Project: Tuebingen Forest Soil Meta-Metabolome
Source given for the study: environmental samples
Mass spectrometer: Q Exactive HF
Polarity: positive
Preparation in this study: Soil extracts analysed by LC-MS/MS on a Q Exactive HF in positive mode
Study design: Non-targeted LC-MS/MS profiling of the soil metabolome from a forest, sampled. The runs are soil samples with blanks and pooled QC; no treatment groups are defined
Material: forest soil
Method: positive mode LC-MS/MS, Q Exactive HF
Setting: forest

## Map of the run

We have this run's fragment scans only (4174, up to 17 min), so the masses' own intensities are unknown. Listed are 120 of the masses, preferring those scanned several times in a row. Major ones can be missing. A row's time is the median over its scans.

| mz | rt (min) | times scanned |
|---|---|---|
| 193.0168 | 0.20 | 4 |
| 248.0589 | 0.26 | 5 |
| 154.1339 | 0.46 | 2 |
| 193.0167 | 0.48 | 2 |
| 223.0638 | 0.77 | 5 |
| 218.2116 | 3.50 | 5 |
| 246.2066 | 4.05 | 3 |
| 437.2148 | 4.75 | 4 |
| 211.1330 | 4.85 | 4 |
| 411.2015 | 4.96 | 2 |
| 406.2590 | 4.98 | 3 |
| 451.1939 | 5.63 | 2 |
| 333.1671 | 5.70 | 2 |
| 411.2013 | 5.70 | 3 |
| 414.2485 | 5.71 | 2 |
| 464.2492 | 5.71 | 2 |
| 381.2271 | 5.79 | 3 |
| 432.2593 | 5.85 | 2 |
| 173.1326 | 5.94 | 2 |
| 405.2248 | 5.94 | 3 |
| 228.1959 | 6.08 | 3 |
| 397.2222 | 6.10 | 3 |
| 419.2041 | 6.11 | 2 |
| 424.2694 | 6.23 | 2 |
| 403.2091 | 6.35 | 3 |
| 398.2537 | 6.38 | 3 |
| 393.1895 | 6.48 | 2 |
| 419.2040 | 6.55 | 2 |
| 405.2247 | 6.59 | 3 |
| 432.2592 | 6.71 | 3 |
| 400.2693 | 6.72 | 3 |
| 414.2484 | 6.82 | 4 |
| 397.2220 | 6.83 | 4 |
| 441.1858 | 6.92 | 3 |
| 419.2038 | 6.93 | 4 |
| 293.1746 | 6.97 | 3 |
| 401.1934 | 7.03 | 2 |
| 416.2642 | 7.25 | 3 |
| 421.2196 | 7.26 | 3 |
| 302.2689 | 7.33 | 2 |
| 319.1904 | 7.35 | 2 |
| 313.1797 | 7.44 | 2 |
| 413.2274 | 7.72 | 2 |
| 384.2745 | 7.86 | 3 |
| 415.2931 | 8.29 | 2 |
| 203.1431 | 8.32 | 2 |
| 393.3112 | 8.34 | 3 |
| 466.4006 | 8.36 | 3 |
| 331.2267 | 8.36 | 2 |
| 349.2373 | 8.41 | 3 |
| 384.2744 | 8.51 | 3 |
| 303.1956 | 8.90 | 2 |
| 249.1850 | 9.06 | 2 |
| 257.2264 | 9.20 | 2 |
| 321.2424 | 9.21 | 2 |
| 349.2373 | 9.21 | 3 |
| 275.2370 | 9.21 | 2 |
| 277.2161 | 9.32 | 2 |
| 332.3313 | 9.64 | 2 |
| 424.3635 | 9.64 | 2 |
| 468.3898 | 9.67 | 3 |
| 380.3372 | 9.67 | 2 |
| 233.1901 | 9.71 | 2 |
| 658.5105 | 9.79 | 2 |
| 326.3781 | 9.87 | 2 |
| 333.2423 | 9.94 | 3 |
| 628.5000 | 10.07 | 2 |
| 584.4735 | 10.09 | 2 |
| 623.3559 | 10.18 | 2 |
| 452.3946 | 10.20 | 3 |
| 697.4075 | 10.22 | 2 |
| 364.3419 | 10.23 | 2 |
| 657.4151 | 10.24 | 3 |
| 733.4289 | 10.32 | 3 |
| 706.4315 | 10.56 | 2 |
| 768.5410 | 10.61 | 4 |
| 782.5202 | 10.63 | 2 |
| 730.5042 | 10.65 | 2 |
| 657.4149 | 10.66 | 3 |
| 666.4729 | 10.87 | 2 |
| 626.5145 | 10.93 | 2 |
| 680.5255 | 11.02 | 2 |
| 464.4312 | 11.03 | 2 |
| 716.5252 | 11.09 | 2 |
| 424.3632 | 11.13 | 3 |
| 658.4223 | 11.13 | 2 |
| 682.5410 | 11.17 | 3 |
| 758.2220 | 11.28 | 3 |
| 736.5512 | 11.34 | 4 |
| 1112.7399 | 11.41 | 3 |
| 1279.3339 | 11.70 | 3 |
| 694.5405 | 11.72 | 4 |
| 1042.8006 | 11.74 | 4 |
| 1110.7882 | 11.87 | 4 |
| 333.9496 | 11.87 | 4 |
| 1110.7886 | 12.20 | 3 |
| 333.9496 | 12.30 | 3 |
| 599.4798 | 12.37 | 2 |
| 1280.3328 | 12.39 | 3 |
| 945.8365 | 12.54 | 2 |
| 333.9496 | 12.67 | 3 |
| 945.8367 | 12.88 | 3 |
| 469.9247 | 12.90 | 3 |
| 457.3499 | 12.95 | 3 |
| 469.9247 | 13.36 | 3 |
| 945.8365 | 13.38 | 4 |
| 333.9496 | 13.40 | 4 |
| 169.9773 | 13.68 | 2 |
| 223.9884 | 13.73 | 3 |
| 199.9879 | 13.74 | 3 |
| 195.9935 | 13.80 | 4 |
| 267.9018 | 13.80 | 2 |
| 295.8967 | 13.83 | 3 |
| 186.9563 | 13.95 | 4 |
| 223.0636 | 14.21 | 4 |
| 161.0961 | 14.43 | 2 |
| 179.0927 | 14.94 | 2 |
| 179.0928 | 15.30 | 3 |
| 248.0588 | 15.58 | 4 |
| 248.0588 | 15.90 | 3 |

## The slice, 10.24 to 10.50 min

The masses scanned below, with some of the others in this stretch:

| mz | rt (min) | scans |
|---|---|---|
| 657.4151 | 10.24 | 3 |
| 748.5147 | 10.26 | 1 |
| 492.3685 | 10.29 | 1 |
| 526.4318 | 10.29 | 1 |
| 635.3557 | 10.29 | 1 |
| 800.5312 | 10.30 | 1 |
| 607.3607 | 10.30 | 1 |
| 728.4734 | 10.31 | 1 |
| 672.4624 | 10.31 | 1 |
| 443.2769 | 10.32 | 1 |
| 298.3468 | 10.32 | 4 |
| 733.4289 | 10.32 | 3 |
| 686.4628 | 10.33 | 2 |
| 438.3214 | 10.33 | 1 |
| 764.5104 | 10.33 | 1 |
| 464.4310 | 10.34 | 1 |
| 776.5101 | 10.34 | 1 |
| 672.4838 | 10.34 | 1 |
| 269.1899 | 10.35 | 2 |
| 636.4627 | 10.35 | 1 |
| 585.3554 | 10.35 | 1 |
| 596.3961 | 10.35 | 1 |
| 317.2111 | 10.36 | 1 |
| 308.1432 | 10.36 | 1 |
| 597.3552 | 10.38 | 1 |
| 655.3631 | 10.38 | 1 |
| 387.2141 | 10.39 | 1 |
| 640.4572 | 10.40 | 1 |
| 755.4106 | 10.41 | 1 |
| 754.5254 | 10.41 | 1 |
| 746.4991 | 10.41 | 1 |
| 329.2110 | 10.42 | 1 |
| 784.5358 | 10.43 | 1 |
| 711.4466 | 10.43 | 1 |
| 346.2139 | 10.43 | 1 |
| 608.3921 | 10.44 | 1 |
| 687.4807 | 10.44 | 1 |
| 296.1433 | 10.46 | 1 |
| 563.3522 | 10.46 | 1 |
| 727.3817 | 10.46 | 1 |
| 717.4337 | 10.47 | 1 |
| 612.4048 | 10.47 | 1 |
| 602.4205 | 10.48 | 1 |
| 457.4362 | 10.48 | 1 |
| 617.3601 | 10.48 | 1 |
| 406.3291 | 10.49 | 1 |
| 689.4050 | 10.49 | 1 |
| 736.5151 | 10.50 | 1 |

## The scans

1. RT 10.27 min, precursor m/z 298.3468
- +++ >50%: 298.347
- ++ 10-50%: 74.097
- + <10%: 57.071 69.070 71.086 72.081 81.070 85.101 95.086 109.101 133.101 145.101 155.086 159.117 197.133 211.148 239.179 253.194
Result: The ion is C20H44N+. Estimated probability 1.00.
Fragment ions:
- 298.347 C20H44N+ precursor
- 85.101 C6H13+
- 74.097 C4H12N+
- 72.081 C4H10N+
- 71.086 C5H11+
- 69.070 C5H9+
- 57.071 C4H9+

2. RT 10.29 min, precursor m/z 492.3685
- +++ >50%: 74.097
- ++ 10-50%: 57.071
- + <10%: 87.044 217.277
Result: Ion formula probably C29H50NO5+. Estimated probability 0.73.
Fragment ions:
- 74.097 C4H12N+
- 57.071 C4H9+

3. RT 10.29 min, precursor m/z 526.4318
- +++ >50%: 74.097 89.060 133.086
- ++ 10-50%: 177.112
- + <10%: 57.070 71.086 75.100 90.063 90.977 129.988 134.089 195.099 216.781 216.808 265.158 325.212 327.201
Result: The ion is C27H60NO8+. Estimated probability 0.91. Class: Organooxygen compounds.
Fragment ions:
- 57.070 C4H9+

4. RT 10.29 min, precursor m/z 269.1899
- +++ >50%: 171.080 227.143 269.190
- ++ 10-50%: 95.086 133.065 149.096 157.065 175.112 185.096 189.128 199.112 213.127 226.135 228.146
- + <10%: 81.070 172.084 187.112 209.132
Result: The ion is C19H25O+. Estimated probability 1.00. Class: Prenol lipids.
Fragment ions:
- 269.190 C19H25O+ precursor
- 227.143 C16H19O+ (loss of C3H6)
- 226.135 C16H18O+•
- 213.127 C15H17O+ (loss of C4H8)
- 209.132 C16H17+ (loss of C3H8O)
- 199.112 C14H15O+ (loss of C5H10)
- 189.128 C13H17O+ (loss of C6H8)
- 187.112 C13H15O+ (loss of C6H10)
- 185.096 C13H13O+ (loss of C6H12)
- 175.112 C12H15O+ (loss of C7H10)
- 171.080 C12H11O+ (loss of C7H14)
- 157.065 C11H9O+
- 149.096 C10H13O+
- 133.065 C9H9O+
- 95.086 C7H11+
- 81.070 C6H9+

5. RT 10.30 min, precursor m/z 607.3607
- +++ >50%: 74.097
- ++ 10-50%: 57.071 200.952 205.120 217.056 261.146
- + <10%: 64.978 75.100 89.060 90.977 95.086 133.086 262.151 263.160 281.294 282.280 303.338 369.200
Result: By mass alone: 89.060 C4H9O2+, 74.097 C4H12N+. No confident formula. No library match.

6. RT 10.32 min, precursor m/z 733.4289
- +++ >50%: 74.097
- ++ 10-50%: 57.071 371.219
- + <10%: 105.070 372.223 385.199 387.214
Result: By mass alone: 105.070 C8H9+, 74.097 C4H12N+. No confident formula. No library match.

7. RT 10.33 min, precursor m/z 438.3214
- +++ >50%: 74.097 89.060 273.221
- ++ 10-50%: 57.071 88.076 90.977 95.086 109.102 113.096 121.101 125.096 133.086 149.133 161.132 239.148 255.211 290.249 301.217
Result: The ion is C25H44NO5+. Estimated probability 0.99.
Fragment ions:
- 290.249 C19H32NO+
- 273.221 C19H29O+
- 161.132 C12H17+
- 149.133 C11H17+
- 125.096 C8H13O+
- 113.096 C7H13O+
- 109.102 C8H13+
- 95.086 C7H11+
- 57.071 C4H9+

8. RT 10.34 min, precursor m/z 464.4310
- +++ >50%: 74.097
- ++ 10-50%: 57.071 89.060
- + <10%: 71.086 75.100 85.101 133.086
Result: By mass alone: 89.060 C4H9O2+, 74.097 C4H12N+. No confident formula. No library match.

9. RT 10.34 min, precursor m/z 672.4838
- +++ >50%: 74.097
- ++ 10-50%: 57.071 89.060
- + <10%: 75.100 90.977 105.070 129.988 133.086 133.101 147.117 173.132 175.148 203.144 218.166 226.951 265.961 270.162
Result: By mass alone: 89.060 C4H9O2+, 74.097 C4H12N+. Possible markers: 89.060 (polyethylene glycol unit). No confident formula. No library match.

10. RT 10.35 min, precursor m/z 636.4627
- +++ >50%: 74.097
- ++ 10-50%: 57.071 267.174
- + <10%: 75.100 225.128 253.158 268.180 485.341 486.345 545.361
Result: Ion formula probably C40H62NO5+. This ion alone may not settle the call. Estimated probability 0.64.
Fragment ions:
- 267.174 C19H23O+
- 253.158 C18H21O+
- 57.071 C4H9+

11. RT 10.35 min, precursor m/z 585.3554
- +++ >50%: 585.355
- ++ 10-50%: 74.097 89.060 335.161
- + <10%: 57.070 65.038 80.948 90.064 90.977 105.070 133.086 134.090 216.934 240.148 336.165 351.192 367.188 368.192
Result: By mass alone: 105.070 C8H9+, 89.060 C4H9O2+, 74.097 C4H12N+, 57.070 C4H9+. Possible markers: 89.060 (polyethylene glycol unit). No confident formula. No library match.

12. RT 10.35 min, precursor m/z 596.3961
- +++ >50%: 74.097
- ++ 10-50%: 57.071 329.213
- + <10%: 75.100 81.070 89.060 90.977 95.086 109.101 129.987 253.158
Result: By mass alone: 95.086 C7H11+, 89.060 C4H9O2+, 74.097 C4H12N+. No confident formula. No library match.

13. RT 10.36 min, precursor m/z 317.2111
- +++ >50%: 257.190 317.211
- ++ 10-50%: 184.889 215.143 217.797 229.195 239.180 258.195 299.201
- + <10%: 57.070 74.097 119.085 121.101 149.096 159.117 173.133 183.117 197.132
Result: The ion is C20H29O3+. Estimated probability 1.00.
Fragment ions:
- 317.211 C20H29O3+ precursor
- 299.201 C20H27O2+ (loss of H2O)
- 257.190 C18H25O+ (loss of C2H4O2)
- 239.180 C18H23+ (loss of C2H6O3)
- 229.195 C17H25+ (loss of C3H4O3)
- 215.143 C15H19O+
- 197.132 C15H17+
- 183.117 C14H15+
- 173.133 C13H17+
- 159.117 C12H15+
- 149.096 C10H13O+
- 119.085 C9H11+
- 57.070 C4H9+

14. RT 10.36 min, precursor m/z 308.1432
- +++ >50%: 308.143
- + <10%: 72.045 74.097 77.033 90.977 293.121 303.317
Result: By mass alone: 74.097 C4H12N+, 72.045 C3H6NO+. No confident formula. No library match.

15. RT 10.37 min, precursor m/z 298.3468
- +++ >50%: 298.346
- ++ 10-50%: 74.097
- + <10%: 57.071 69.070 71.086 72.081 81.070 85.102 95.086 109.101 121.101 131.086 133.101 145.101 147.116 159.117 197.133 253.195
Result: The ion is C20H44N+. Estimated probability 1.00. Class: Organonitrogen compounds.
Fragment ions:
- 298.346 C20H44N+ precursor
- 85.102 C6H13+
- 74.097 C4H12N+
- 72.081 C4H10N+
- 71.086 C5H11+
- 69.070 C5H9+
- 57.071 C4H9+

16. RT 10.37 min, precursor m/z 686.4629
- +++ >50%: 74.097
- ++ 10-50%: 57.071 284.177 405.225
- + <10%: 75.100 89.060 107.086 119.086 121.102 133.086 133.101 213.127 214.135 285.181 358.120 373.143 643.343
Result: Ion formula probably C40H64NO8+. This ion alone may not settle the call. Estimated probability 0.51.
Fragment ions:
- 373.143 C24H21O4+
- 284.177 C19H24O2+•
- 213.127 C15H17O+
- 74.097 C4H12N+
- 57.071 C4H9+

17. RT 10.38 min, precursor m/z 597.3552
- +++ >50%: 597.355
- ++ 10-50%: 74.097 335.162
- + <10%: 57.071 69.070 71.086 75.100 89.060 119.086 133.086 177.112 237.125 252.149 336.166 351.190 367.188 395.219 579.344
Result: Ion formula probably C34H54KO6+. This ion alone may not settle the call.

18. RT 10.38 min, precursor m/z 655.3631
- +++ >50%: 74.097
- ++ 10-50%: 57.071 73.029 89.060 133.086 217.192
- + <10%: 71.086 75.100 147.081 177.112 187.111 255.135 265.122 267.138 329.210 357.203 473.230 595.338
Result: By mass alone: 89.060 C4H9O2+, 74.097 C4H12N+, 73.029 C3H5O2+. Possible markers: 89.060 (polyethylene glycol unit). No confident formula. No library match.

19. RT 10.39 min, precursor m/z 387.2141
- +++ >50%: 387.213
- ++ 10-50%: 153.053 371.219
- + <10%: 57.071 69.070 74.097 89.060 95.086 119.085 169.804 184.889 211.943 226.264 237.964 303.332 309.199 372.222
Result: Ion C21H32NaO5+, likely [M+Na]+ of C21H32O5; structure open.

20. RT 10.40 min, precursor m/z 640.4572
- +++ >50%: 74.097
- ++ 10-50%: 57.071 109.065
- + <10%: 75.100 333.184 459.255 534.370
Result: Tentative formulas, best first: C39H62NO6+, score 0.58. Assuming C39H62NO6+: assigned ions: 109.065 C7H9O+, 74.097 C4H12N+, 57.071 C4H9+. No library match.

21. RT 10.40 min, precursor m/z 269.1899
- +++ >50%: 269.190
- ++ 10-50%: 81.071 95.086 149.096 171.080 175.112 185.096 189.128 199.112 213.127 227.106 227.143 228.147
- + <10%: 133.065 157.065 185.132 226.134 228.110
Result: The ion is C19H25O+. Estimated probability 0.99.
Fragment ions:
- 269.190 C19H25O+ precursor
- 227.143 C16H19O+ (loss of C3H6)
- 213.127 C15H17O+ (loss of C4H8)
- 199.112 C14H15O+ (loss of C5H10)
- 189.128 C13H17O+ (loss of C6H8)
- 185.132 C14H17+ (loss of C5H8O)
- 185.096 C13H13O+ (loss of C6H12)
- 175.112 C12H15O+ (loss of C7H10)
- 171.080 C12H11O+ (loss of C7H14)
- 157.065 C11H9O+
- 149.096 C10H13O+
- 133.065 C9H9O+
- 95.086 C7H11+
- 81.071 C6H9+

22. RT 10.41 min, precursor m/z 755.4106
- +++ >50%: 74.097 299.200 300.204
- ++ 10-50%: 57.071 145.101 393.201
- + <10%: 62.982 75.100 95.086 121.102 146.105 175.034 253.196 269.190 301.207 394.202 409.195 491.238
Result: By mass alone: 145.101 C11H13+, 74.097 C4H12N+. No confident formula. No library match.

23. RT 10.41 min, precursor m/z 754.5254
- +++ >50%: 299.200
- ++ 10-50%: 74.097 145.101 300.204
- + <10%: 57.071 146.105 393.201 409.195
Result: By mass alone: 145.101 C11H13+, 74.097 C4H12N+. No confident formula. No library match.

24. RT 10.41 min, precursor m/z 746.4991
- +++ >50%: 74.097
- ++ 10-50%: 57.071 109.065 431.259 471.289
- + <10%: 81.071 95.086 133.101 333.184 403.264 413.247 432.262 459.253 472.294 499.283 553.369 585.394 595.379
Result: By mass alone: 109.065 C7H9O+, 81.071 C6H9+, 74.097 C4H12N+. No confident formula. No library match.

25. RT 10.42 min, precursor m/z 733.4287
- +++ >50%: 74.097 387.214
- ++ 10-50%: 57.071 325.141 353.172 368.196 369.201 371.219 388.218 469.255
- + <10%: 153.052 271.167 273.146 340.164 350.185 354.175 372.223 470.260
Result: Ion formula probably C42H62NaO9+.

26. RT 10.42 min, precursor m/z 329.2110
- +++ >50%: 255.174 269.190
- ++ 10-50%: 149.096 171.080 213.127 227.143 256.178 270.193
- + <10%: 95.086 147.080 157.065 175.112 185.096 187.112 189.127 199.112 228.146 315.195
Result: The ion is C21H29O3+. Estimated probability 1.00.
Fragment ions:
- 269.190 C19H25O+ (loss of C2H4O2)
- 255.174 C18H23O+ (loss of C3H6O2)
- 227.143 C16H19O+
- 213.127 C15H17O+
- 199.112 C14H15O+
- 189.127 C13H17O+
- 185.096 C13H13O+
- 175.112 C12H15O+
- 171.080 C12H11O+
- 149.096 C10H13O+

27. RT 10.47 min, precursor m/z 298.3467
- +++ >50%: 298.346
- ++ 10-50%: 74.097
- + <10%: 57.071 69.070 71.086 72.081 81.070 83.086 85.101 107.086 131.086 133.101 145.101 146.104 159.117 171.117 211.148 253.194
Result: The ion is C20H44N+. Estimated probability 0.96. Class: Organonitrogen compounds.
Fragment ions:
- 298.346 C20H44N+ precursor
- 85.101 C6H13+
- 83.086 C6H11+
- 74.097 C4H12N+
- 72.081 C4H10N+
- 71.086 C5H11+
- 69.070 C5H9+
- 57.071 C4H9+

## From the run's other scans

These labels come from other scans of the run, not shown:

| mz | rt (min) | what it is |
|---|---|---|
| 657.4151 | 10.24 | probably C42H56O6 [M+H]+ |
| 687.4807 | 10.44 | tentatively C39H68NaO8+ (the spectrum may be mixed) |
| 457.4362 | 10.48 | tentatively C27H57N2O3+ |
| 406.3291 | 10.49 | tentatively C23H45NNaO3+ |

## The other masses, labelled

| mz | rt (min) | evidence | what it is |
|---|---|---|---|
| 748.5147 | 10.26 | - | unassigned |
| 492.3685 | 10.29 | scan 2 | tentatively C29H50NO5+ |
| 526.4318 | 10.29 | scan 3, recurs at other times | C27H60NO8+ (perhaps background, or a peak's tail) |
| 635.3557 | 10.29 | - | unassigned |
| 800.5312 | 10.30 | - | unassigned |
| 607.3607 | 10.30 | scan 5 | unassigned |
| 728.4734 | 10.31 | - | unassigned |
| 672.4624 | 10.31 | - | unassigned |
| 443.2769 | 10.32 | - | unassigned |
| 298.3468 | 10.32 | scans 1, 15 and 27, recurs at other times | C20H44N+ (perhaps background, or a peak's tail) |
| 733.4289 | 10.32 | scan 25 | tentatively C42H62NaO9+ |
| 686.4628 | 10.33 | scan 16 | tentatively C40H64NO8+ |
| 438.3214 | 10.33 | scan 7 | C25H44NO5+ |
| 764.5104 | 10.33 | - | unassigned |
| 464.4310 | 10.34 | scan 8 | unassigned |
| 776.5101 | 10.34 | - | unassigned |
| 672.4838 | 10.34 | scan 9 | unassigned |
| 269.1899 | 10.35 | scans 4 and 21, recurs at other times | C19H25O+ (perhaps background, or a peak's tail) |
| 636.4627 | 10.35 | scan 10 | tentatively C40H62NO5+ |
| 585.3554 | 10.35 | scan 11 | unassigned |
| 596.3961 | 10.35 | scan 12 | unassigned |
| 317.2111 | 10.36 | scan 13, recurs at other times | C20H29O3+ (perhaps background, or a peak's tail) |
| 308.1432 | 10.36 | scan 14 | unassigned |
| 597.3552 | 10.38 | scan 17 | tentatively C34H54KO6+ |
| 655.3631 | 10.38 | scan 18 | unassigned |
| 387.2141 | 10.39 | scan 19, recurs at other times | probably C21H32O5 [M+Na]+ (perhaps background, or a peak's tail) |
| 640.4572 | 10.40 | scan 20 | unassigned |
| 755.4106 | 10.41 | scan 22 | unassigned |
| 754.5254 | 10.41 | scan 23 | unassigned |
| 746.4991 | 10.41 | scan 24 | unassigned |
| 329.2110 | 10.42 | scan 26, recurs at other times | C21H29O3+ (perhaps background, or a peak's tail) |
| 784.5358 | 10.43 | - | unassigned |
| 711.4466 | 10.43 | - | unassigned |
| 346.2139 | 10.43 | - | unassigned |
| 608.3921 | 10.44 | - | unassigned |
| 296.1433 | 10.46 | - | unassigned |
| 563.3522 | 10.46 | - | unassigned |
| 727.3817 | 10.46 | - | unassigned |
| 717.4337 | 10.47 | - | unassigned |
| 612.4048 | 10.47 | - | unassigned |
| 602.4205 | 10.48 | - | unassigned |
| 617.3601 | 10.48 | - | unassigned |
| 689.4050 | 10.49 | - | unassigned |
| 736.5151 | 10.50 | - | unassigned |